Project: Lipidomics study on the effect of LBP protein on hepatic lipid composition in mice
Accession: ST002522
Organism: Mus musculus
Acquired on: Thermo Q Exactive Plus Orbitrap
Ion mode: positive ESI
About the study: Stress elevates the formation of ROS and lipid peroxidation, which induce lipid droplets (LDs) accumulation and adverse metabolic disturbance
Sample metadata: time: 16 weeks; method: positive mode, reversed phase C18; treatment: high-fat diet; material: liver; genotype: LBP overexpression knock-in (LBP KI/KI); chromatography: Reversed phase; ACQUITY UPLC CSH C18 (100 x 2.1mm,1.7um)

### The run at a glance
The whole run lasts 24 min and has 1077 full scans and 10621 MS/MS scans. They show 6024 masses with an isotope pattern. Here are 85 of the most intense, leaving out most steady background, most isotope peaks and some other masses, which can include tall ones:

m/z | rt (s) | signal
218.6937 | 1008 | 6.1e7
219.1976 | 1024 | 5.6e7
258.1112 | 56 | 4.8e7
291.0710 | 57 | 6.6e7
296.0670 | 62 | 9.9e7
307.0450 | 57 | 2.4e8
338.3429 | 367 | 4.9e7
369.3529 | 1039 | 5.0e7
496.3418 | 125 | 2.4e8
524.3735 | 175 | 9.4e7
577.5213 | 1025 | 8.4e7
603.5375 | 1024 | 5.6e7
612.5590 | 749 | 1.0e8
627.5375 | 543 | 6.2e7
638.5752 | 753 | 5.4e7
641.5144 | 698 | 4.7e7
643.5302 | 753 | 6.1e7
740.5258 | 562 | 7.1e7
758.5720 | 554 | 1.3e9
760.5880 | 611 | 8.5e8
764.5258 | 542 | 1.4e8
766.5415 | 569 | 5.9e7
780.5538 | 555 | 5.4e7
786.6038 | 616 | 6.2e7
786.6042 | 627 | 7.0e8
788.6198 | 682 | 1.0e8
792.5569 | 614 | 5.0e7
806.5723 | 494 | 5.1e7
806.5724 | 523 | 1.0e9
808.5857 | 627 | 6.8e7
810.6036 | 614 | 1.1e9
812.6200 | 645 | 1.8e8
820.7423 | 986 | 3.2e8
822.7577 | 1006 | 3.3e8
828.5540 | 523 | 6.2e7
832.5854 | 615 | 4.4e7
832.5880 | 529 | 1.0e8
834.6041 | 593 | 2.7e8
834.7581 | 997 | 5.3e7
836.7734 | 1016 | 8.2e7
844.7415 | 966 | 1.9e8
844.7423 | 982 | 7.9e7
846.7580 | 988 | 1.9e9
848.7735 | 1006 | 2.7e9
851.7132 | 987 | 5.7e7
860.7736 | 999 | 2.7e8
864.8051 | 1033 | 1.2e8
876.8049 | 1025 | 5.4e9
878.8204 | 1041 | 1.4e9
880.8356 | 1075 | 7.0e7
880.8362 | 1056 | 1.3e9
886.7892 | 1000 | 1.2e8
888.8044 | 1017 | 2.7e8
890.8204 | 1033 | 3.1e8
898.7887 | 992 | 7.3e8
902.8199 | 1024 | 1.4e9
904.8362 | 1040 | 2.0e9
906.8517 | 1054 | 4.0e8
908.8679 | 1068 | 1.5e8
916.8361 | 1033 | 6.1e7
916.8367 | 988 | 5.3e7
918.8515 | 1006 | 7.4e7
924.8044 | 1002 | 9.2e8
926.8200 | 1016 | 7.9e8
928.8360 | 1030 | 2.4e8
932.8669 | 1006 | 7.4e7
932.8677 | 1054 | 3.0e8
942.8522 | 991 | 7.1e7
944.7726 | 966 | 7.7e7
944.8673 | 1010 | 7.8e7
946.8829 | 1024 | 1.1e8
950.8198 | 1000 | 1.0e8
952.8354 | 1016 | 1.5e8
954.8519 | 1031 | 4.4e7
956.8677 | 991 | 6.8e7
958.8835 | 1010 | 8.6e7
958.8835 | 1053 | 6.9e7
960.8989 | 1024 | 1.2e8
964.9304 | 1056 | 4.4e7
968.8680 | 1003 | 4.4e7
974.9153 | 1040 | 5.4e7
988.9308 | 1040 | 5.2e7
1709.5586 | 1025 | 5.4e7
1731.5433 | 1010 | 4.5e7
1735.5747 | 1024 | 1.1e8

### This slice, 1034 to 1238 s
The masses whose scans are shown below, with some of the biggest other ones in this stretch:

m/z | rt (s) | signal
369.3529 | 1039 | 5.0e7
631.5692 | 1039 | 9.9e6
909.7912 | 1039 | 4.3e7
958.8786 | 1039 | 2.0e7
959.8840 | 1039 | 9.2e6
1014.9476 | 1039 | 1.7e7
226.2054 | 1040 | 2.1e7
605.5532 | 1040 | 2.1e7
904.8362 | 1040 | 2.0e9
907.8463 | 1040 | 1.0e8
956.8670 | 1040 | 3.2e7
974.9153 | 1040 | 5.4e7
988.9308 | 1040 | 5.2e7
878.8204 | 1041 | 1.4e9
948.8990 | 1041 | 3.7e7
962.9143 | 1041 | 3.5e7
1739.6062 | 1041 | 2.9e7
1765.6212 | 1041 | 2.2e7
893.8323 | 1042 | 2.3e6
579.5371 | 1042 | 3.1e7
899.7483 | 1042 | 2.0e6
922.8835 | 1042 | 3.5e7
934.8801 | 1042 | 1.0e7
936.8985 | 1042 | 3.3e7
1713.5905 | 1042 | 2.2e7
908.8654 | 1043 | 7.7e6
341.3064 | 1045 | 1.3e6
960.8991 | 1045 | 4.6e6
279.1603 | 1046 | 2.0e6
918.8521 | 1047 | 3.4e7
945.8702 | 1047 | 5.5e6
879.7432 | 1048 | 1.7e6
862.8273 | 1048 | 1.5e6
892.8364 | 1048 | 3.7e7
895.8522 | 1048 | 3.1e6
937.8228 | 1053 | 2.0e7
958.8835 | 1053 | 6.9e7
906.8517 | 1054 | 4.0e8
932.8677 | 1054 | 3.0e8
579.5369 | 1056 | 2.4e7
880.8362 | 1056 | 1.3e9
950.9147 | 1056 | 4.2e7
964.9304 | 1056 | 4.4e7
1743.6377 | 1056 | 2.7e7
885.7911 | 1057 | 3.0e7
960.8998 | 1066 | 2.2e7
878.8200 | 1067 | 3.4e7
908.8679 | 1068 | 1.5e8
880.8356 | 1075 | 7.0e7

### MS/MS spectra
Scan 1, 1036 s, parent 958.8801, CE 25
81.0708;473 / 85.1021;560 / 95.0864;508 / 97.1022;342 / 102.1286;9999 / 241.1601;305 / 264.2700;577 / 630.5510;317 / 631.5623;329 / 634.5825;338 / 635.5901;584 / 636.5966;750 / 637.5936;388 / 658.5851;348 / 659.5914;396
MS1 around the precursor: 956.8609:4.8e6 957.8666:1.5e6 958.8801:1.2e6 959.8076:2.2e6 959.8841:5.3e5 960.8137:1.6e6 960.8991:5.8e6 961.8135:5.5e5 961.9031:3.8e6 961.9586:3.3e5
Composition C61H116NO6+; not identified further. Class: Glycerolipids. This scan alone may not settle the call.
Peak assignments: 636.5966: C40H78NO4+; 264.2700: C18H34N+; 95.0864: C7H11+; 85.1021: C6H13+; 81.0708: C6H9+

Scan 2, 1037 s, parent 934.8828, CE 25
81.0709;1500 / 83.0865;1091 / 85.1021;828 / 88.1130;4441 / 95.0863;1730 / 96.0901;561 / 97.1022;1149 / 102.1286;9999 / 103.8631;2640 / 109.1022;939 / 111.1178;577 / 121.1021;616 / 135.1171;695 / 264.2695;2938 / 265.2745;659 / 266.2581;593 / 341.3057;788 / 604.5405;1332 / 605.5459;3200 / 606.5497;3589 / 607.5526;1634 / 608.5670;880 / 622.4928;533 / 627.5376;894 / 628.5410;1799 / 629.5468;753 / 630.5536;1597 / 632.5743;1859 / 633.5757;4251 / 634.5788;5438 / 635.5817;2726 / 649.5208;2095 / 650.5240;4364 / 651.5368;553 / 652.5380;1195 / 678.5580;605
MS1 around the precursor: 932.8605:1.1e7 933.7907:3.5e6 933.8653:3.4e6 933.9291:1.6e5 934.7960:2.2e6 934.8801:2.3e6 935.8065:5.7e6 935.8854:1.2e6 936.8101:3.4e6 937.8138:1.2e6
Composition C59H116NO6+; not identified further. This scan alone may not settle the call.

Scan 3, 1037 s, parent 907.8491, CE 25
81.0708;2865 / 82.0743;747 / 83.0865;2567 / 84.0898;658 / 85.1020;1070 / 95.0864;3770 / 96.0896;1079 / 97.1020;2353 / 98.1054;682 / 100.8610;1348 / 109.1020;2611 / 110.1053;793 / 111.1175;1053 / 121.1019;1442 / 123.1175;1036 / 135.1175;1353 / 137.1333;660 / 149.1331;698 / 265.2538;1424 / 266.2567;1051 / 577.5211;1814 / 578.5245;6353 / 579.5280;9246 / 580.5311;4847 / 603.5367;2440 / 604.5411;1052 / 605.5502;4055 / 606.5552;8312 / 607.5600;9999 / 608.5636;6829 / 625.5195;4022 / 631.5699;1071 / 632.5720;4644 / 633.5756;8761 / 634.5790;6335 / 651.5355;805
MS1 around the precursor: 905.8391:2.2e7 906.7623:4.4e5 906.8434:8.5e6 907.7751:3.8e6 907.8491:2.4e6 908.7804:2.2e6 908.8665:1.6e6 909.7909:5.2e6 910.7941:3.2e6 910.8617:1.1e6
Composition C56H111N2O6+; not identified further. Another ion of the same compound would help confirm this.
Peak assignments: 633.5756: C40H75NO4+•; 625.5195: C36H69N2O6+; 605.5502: C34H73N2O6+; 603.5367: C34H71N2O6+; 577.5211: C32H69N2O6+; 265.2538: C18H33O+; 149.1331: C11H17+; 137.1333: C10H17+; 135.1175: C10H15+; 123.1175: C9H15+; 111.1175: C8H15+; 109.1020: C8H13+; 97.1020: C7H13+; 95.0864: C7H11+; 85.1020: C6H13+; 83.0865: C6H11+; 81.0708: C6H9+

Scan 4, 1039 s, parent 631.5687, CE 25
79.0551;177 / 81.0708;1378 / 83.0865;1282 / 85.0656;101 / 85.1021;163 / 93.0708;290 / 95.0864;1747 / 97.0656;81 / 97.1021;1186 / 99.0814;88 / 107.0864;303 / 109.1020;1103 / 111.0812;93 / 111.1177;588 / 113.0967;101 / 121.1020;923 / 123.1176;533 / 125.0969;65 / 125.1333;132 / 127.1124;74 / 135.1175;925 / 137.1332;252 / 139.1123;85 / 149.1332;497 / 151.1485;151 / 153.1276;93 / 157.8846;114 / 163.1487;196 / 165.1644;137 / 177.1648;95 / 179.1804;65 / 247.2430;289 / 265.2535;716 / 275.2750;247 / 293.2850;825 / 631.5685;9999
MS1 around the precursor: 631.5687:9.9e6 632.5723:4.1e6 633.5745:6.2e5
Composition C41H75O4+; not identified further. Class: Glycerolipids.
Peak assignments: 631.5685: C41H75O4+ precursor; 275.2750: C20H35+; 177.1648: C13H21+; 165.1644: C12H21+; 163.1487: C12H19+; 151.1485: C11H19+; 149.1332: C11H17+; 139.1123: C9H15O+; 137.1332: C10H17+; 135.1175: C10H15+; 127.1124: C8H15O+; 125.1333: C9H17+; 123.1176: C9H15+; 113.0967: C7H13O+; 111.1177: C8H15+; 111.0812: C7H11O+; 109.1020: C8H13+; 107.0864: C8H11+; 99.0814: C6H11O+; 97.1021: C7H13+; 97.0656: C6H9O+; 95.0864: C7H11+; 93.0708: C7H9+; 85.1021: C6H13+; 85.0656: C5H9O+; 83.0865: C6H11+; 81.0708: C6H9+; 79.0551: C6H7+

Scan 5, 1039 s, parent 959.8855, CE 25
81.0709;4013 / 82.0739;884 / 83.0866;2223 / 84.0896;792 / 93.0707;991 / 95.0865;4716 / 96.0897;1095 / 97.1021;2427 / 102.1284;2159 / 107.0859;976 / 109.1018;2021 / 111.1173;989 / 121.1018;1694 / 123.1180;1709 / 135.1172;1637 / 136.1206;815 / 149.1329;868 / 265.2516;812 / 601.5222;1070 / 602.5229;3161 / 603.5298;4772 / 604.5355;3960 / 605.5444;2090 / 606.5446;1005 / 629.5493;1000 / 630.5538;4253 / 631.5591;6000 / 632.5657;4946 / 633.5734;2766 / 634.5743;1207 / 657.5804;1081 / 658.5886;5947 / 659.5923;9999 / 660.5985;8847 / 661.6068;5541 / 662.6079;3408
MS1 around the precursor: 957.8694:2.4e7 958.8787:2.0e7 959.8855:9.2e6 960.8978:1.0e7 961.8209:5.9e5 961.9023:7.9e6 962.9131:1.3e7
Composition C61H116NO6+; not identified further. Class: Glycerolipids. What was isolated is the M+1 isotope of that ion.

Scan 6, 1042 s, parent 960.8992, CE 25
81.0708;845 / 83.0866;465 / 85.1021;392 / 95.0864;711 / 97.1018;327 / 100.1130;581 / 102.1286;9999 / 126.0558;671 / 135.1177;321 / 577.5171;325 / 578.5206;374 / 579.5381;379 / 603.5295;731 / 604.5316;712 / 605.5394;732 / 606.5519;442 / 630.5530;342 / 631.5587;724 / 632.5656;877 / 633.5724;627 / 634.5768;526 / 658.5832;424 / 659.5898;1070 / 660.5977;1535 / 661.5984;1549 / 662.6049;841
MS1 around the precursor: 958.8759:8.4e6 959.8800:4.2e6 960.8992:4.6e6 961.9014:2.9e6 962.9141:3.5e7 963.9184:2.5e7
Best ion formula, uncertain: C61H118NO6+.
Peak assignments: 660.5977: C42H78NO4+; 659.5898: C42H77NO4+•; 632.5656: C40H74NO4+; 606.5519: C38H72NO4+; 95.0864: C7H11+; 83.0866: C6H11+; 81.0708: C6H9+

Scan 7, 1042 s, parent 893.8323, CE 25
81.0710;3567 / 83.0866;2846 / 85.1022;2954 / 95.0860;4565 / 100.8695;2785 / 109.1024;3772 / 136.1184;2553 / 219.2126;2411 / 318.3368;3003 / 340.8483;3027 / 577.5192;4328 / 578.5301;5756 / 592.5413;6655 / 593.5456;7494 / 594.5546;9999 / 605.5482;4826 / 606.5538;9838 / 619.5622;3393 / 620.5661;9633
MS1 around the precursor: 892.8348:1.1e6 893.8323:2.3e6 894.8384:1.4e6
Composition C55H109N2O6+; not identified further. Another ion of the same compound would help confirm this.

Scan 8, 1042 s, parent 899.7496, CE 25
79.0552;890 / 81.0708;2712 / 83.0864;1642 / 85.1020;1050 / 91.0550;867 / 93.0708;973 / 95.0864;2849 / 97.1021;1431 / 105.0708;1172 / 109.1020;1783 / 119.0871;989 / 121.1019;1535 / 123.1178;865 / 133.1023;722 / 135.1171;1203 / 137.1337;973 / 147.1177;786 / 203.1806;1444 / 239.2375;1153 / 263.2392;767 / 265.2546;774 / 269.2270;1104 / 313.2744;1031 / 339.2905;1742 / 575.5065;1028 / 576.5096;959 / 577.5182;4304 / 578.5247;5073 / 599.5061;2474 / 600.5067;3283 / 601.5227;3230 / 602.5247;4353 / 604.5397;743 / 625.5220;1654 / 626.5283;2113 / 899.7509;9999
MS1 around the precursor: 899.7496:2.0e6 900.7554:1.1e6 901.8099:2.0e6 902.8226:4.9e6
Best ion formula, uncertain: C55H104KO6+.
Peak assignments: 899.7509: C55H104KO6+ precursor; 625.5220: C36H74KO5+; 604.5397: C41H73K+•; 601.5227: C39H69O4+; 578.5247: C39H71K+•; 576.5096: C39H69K+•; 575.5065: C37H67O4+; 265.2546: C18H33O+; 263.2392: C18H31O+; 203.1806: C15H23+; 147.1177: C11H15+; 137.1337: C10H17+; 135.1171: C10H15+; 133.1023: C10H13+; 123.1178: C9H15+; 119.0871: C9H11+; 109.1020: C8H13+; 105.0708: C8H9+; 97.1021: C7H13+; 95.0864: C7H11+; 93.0708: C7H9+; 91.0550: C7H7+; 85.1020: C6H13+; 83.0864: C6H11+; 81.0708: C6H9+; 79.0552: C6H7+

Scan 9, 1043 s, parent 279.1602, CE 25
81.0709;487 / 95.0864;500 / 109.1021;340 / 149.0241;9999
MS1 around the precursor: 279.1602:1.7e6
Likely formula C16H22O4 ([M+H]+, ion C16H23O4+). Class: Benzene and substituted derivatives.
Peak assignments: 149.0241: C8H5O3+; 95.0864: C7H11+; 81.0709: C6H9+

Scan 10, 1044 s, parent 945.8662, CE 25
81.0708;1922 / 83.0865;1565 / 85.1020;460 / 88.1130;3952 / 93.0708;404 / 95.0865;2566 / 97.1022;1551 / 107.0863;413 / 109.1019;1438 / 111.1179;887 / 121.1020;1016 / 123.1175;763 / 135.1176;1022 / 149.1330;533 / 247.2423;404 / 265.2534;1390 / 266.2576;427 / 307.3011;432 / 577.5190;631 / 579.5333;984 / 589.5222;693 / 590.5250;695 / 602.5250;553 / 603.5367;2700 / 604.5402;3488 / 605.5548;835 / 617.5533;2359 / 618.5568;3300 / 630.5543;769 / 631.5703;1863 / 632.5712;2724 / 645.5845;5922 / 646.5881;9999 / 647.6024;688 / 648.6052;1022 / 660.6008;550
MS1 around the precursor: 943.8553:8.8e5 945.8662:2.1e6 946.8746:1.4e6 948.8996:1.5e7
Best ion formula, uncertain: C59H113N2O6+. Another ion of the same compound would help confirm this.
Peak assignments: 647.6024: C42H79O4+; 631.5703: C41H75O4+; 605.5548: C39H73O4+; 603.5367: C34H71N2O6+; 577.5190: C32H69N2O6+; 307.3011: C21H39O+; 149.1330: C11H17+; 135.1176: C10H15+; 123.1175: C9H15+; 111.1179: C8H15+; 109.1019: C8H13+; 107.0863: C8H11+; 97.1022: C7H13+; 95.0865: C7H11+; 93.0708: C7H9+; 88.1130: C5H14N+; 85.1020: C6H13+; 83.0865: C6H11+; 81.0708: C6H9+

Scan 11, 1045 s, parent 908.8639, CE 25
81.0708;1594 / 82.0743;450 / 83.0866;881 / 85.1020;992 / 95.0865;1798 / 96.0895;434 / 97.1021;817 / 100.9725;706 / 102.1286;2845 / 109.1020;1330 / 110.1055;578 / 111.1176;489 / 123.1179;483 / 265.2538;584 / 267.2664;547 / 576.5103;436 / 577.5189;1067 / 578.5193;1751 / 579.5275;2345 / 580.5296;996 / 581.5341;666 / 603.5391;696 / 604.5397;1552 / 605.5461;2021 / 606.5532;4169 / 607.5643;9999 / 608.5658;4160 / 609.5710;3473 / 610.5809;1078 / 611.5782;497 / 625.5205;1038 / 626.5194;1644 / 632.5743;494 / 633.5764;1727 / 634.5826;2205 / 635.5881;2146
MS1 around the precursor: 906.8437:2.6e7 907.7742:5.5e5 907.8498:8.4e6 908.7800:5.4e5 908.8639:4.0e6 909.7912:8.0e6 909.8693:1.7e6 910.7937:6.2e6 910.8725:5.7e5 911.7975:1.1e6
Composition C57H114NO6+; not identified further. This scan alone may not settle the call.

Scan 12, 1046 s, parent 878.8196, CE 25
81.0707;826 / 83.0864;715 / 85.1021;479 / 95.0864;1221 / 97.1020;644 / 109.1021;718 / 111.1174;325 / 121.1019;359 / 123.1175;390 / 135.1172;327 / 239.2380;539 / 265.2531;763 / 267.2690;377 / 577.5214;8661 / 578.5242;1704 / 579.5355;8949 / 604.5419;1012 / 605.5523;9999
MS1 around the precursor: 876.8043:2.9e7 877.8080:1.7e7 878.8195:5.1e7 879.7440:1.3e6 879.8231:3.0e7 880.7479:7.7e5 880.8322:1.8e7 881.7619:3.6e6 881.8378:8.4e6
Level 3: TG 52:1 | C55H104O6 | [M+NH4]+.
Peak assignments: 239.2380: C16H31O+; 109.1021: C8H13+; 97.1020: C7H13+; 95.0864: C7H11+; 85.1021: C6H13+; 83.0864: C6H11+; 81.0707: C6H9+

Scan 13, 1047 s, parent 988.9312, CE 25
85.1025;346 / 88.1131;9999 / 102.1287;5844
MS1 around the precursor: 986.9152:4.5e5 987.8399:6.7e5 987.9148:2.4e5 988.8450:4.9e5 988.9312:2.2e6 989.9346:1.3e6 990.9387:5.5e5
Composition C63H122NO6+; not identified further. Class: Glycerolipids.

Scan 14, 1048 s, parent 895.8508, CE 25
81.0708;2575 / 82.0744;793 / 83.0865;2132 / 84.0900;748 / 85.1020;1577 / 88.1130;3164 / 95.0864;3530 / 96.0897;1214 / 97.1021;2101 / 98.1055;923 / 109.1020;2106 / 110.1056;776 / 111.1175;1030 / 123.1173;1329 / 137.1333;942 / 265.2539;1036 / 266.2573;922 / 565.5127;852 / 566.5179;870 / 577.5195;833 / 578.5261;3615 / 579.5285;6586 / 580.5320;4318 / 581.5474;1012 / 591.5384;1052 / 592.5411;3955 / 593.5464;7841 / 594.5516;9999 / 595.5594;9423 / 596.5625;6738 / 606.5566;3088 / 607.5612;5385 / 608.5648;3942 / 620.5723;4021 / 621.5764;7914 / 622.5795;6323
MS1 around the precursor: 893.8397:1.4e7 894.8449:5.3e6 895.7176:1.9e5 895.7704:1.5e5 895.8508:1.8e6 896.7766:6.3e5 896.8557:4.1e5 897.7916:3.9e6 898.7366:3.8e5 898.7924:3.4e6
Composition C55H111N2O6+; not identified further. Another ion of the same compound would help confirm this.
Peak assignments: 608.5648: C38H74NO4+; 594.5516: C37H72NO4+; 577.5195: C32H69N2O6+; 566.5179: C35H68NO4+; 265.2539: C18H33O+; 137.1333: C10H17+; 123.1173: C9H15+; 111.1175: C8H15+; 109.1020: C8H13+; 97.1021: C7H13+; 95.0864: C7H11+; 88.1130: C5H14N+; 85.1020: C6H13+; 83.0865: C6H11+; 81.0708: C6H9+

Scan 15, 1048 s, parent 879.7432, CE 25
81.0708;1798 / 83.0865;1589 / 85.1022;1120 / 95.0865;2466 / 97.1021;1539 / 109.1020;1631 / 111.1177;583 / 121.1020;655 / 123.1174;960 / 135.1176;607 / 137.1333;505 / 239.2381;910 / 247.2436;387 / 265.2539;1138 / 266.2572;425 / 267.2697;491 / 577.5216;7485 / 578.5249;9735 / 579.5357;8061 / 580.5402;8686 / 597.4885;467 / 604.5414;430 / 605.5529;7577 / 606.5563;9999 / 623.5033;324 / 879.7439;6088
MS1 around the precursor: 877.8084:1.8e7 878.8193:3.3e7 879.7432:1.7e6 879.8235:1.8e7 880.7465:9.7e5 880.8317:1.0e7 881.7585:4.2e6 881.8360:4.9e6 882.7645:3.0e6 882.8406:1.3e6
By mass alone: 137.1333 C10H17+, 135.1176 C10H15+, 123.1174 C9H15+, 111.1177 C8H15+, 109.1020 C8H13+, 97.1021 C7H13+, 95.0865 C7H11+, 85.1022 C6H13+, 83.0865 C6H11+, 81.0708 C6H9+. Formula: undetermined. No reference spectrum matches. The spectrum may be mixed.

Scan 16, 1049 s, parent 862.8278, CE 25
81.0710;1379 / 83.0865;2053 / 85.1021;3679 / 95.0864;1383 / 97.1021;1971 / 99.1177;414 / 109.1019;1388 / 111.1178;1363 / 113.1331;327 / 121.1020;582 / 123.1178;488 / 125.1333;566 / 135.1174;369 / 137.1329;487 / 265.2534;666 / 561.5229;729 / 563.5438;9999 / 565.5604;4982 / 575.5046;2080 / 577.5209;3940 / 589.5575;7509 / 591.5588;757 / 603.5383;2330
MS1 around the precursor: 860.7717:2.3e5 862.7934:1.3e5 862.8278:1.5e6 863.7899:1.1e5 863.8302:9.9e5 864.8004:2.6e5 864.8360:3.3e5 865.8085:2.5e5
Best ion formula, uncertain: C55H108NO5+.
Peak assignments: 565.5604: C37H73O3+; 563.5438: C37H71O3+; 137.1329: C10H17+; 125.1333: C9H17+; 123.1178: C9H15+; 111.1178: C8H15+; 109.1019: C8H13+; 99.1177: C7H15+; 97.1021: C7H13+; 95.0864: C7H11+; 85.1021: C6H13+; 83.0865: C6H11+; 81.0710: C6H9+

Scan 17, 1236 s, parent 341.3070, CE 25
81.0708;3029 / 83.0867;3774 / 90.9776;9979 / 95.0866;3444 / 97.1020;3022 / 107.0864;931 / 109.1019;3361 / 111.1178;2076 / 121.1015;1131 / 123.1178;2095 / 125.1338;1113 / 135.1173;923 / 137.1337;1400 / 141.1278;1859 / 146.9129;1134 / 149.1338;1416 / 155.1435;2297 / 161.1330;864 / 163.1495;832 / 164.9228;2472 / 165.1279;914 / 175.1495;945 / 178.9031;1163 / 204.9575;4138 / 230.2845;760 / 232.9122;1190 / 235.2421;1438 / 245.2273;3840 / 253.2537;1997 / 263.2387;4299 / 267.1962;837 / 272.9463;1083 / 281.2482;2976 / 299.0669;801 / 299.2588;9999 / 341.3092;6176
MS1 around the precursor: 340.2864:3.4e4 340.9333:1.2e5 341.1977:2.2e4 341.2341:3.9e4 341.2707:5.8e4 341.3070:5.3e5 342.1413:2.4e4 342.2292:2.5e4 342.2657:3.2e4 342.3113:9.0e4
Likely formula C21H40O3 ([M+H]+, ion C21H41O3+).

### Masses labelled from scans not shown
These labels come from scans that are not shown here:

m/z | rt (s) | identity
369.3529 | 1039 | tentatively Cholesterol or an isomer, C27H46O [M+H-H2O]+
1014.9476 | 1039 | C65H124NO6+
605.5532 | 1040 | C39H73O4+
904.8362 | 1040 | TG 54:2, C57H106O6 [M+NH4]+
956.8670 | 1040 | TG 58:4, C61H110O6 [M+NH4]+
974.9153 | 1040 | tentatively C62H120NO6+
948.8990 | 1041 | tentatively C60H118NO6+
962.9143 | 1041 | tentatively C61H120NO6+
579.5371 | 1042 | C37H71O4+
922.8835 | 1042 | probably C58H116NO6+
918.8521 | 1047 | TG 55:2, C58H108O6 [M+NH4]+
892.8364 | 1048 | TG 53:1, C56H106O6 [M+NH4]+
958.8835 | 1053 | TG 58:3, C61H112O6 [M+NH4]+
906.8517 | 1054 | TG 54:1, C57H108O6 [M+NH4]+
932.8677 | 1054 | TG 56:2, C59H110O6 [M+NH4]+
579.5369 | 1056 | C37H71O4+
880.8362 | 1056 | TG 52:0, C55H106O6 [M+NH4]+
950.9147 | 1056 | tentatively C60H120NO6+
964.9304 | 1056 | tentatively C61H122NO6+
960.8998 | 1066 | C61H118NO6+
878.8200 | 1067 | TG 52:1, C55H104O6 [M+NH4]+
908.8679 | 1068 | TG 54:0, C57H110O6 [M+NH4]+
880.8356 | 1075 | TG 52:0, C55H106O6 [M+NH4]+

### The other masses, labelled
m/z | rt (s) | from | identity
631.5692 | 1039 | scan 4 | C41H75O4+
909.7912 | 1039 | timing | probably [M+Na]+ of the molecule that gives 904.8362 (TG 54:2)
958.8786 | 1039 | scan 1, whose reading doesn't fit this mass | unknown
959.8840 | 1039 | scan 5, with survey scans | probably an isotope peak of 958.8786
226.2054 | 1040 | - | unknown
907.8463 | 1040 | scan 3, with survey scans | probably an isotope peak of 904.8362, and not the ion that its scan alone suggests
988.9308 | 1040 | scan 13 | C63H122NO6+
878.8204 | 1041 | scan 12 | TG 52:1, C55H104O6 [M+NH4]+
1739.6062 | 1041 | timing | probably [2M+NH4]+ of the molecule that gives 878.8204 (TG 52:1)
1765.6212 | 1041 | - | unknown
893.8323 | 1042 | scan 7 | probably C55H109N2O6+
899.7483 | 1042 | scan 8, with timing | probably [M+K]+ of the molecule that gives 878.8204 (TG 52:1)
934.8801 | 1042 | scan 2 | probably C59H116NO6+
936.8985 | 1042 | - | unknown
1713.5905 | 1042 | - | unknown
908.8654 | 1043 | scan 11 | probably C57H114NO6+
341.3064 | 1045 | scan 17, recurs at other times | probably C21H40O3 [M+H]+ (perhaps background, or a peak's tail)
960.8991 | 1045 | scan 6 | tentatively C61H118NO6+
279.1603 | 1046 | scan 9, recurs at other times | probably C16H22O4 [M+H]+ (perhaps background, or a peak's tail)
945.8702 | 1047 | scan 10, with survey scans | probably an isotope peak of 944.8680, and not the ion that its scan alone suggests
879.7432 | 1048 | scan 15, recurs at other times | unknown (perhaps background, or a peak's tail)
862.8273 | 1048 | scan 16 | tentatively C55H108NO5+
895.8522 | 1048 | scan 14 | probably C55H111N2O6+
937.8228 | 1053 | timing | probably [M+Na]+ of the molecule that gives 932.8677 (TG 56:2)
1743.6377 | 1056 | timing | probably [2M+NH4]+ of the molecule that gives 880.8362 (TG 52:0)
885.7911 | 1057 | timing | probably [M+Na]+ of the molecule that gives 880.8362 (TG 52:0)

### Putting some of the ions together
- At 1040 s, 2 masses probably come from one molecule, TG 54:2 (C57H106O6): 904.8362 [M+NH4]+ and 909.7912 [M+Na]+.
- At 1041 s, 3 masses probably come from one molecule, TG 52:1 (C55H104O6): 878.8204 [M+NH4]+, 899.7483 [M+K]+ and 1739.6062 [2M+NH4]+.
- At 1054 s, 2 masses probably come from one molecule, TG 56:2 (C59H110O6): 932.8677 [M+NH4]+ and 937.8228 [M+Na]+.
- At 1056 s, 3 masses probably come from one molecule, TG 52:0 (C55H106O6): 880.8362 [M+NH4]+, 885.7911 [M+Na]+ and 1743.6377 [2M+NH4]+.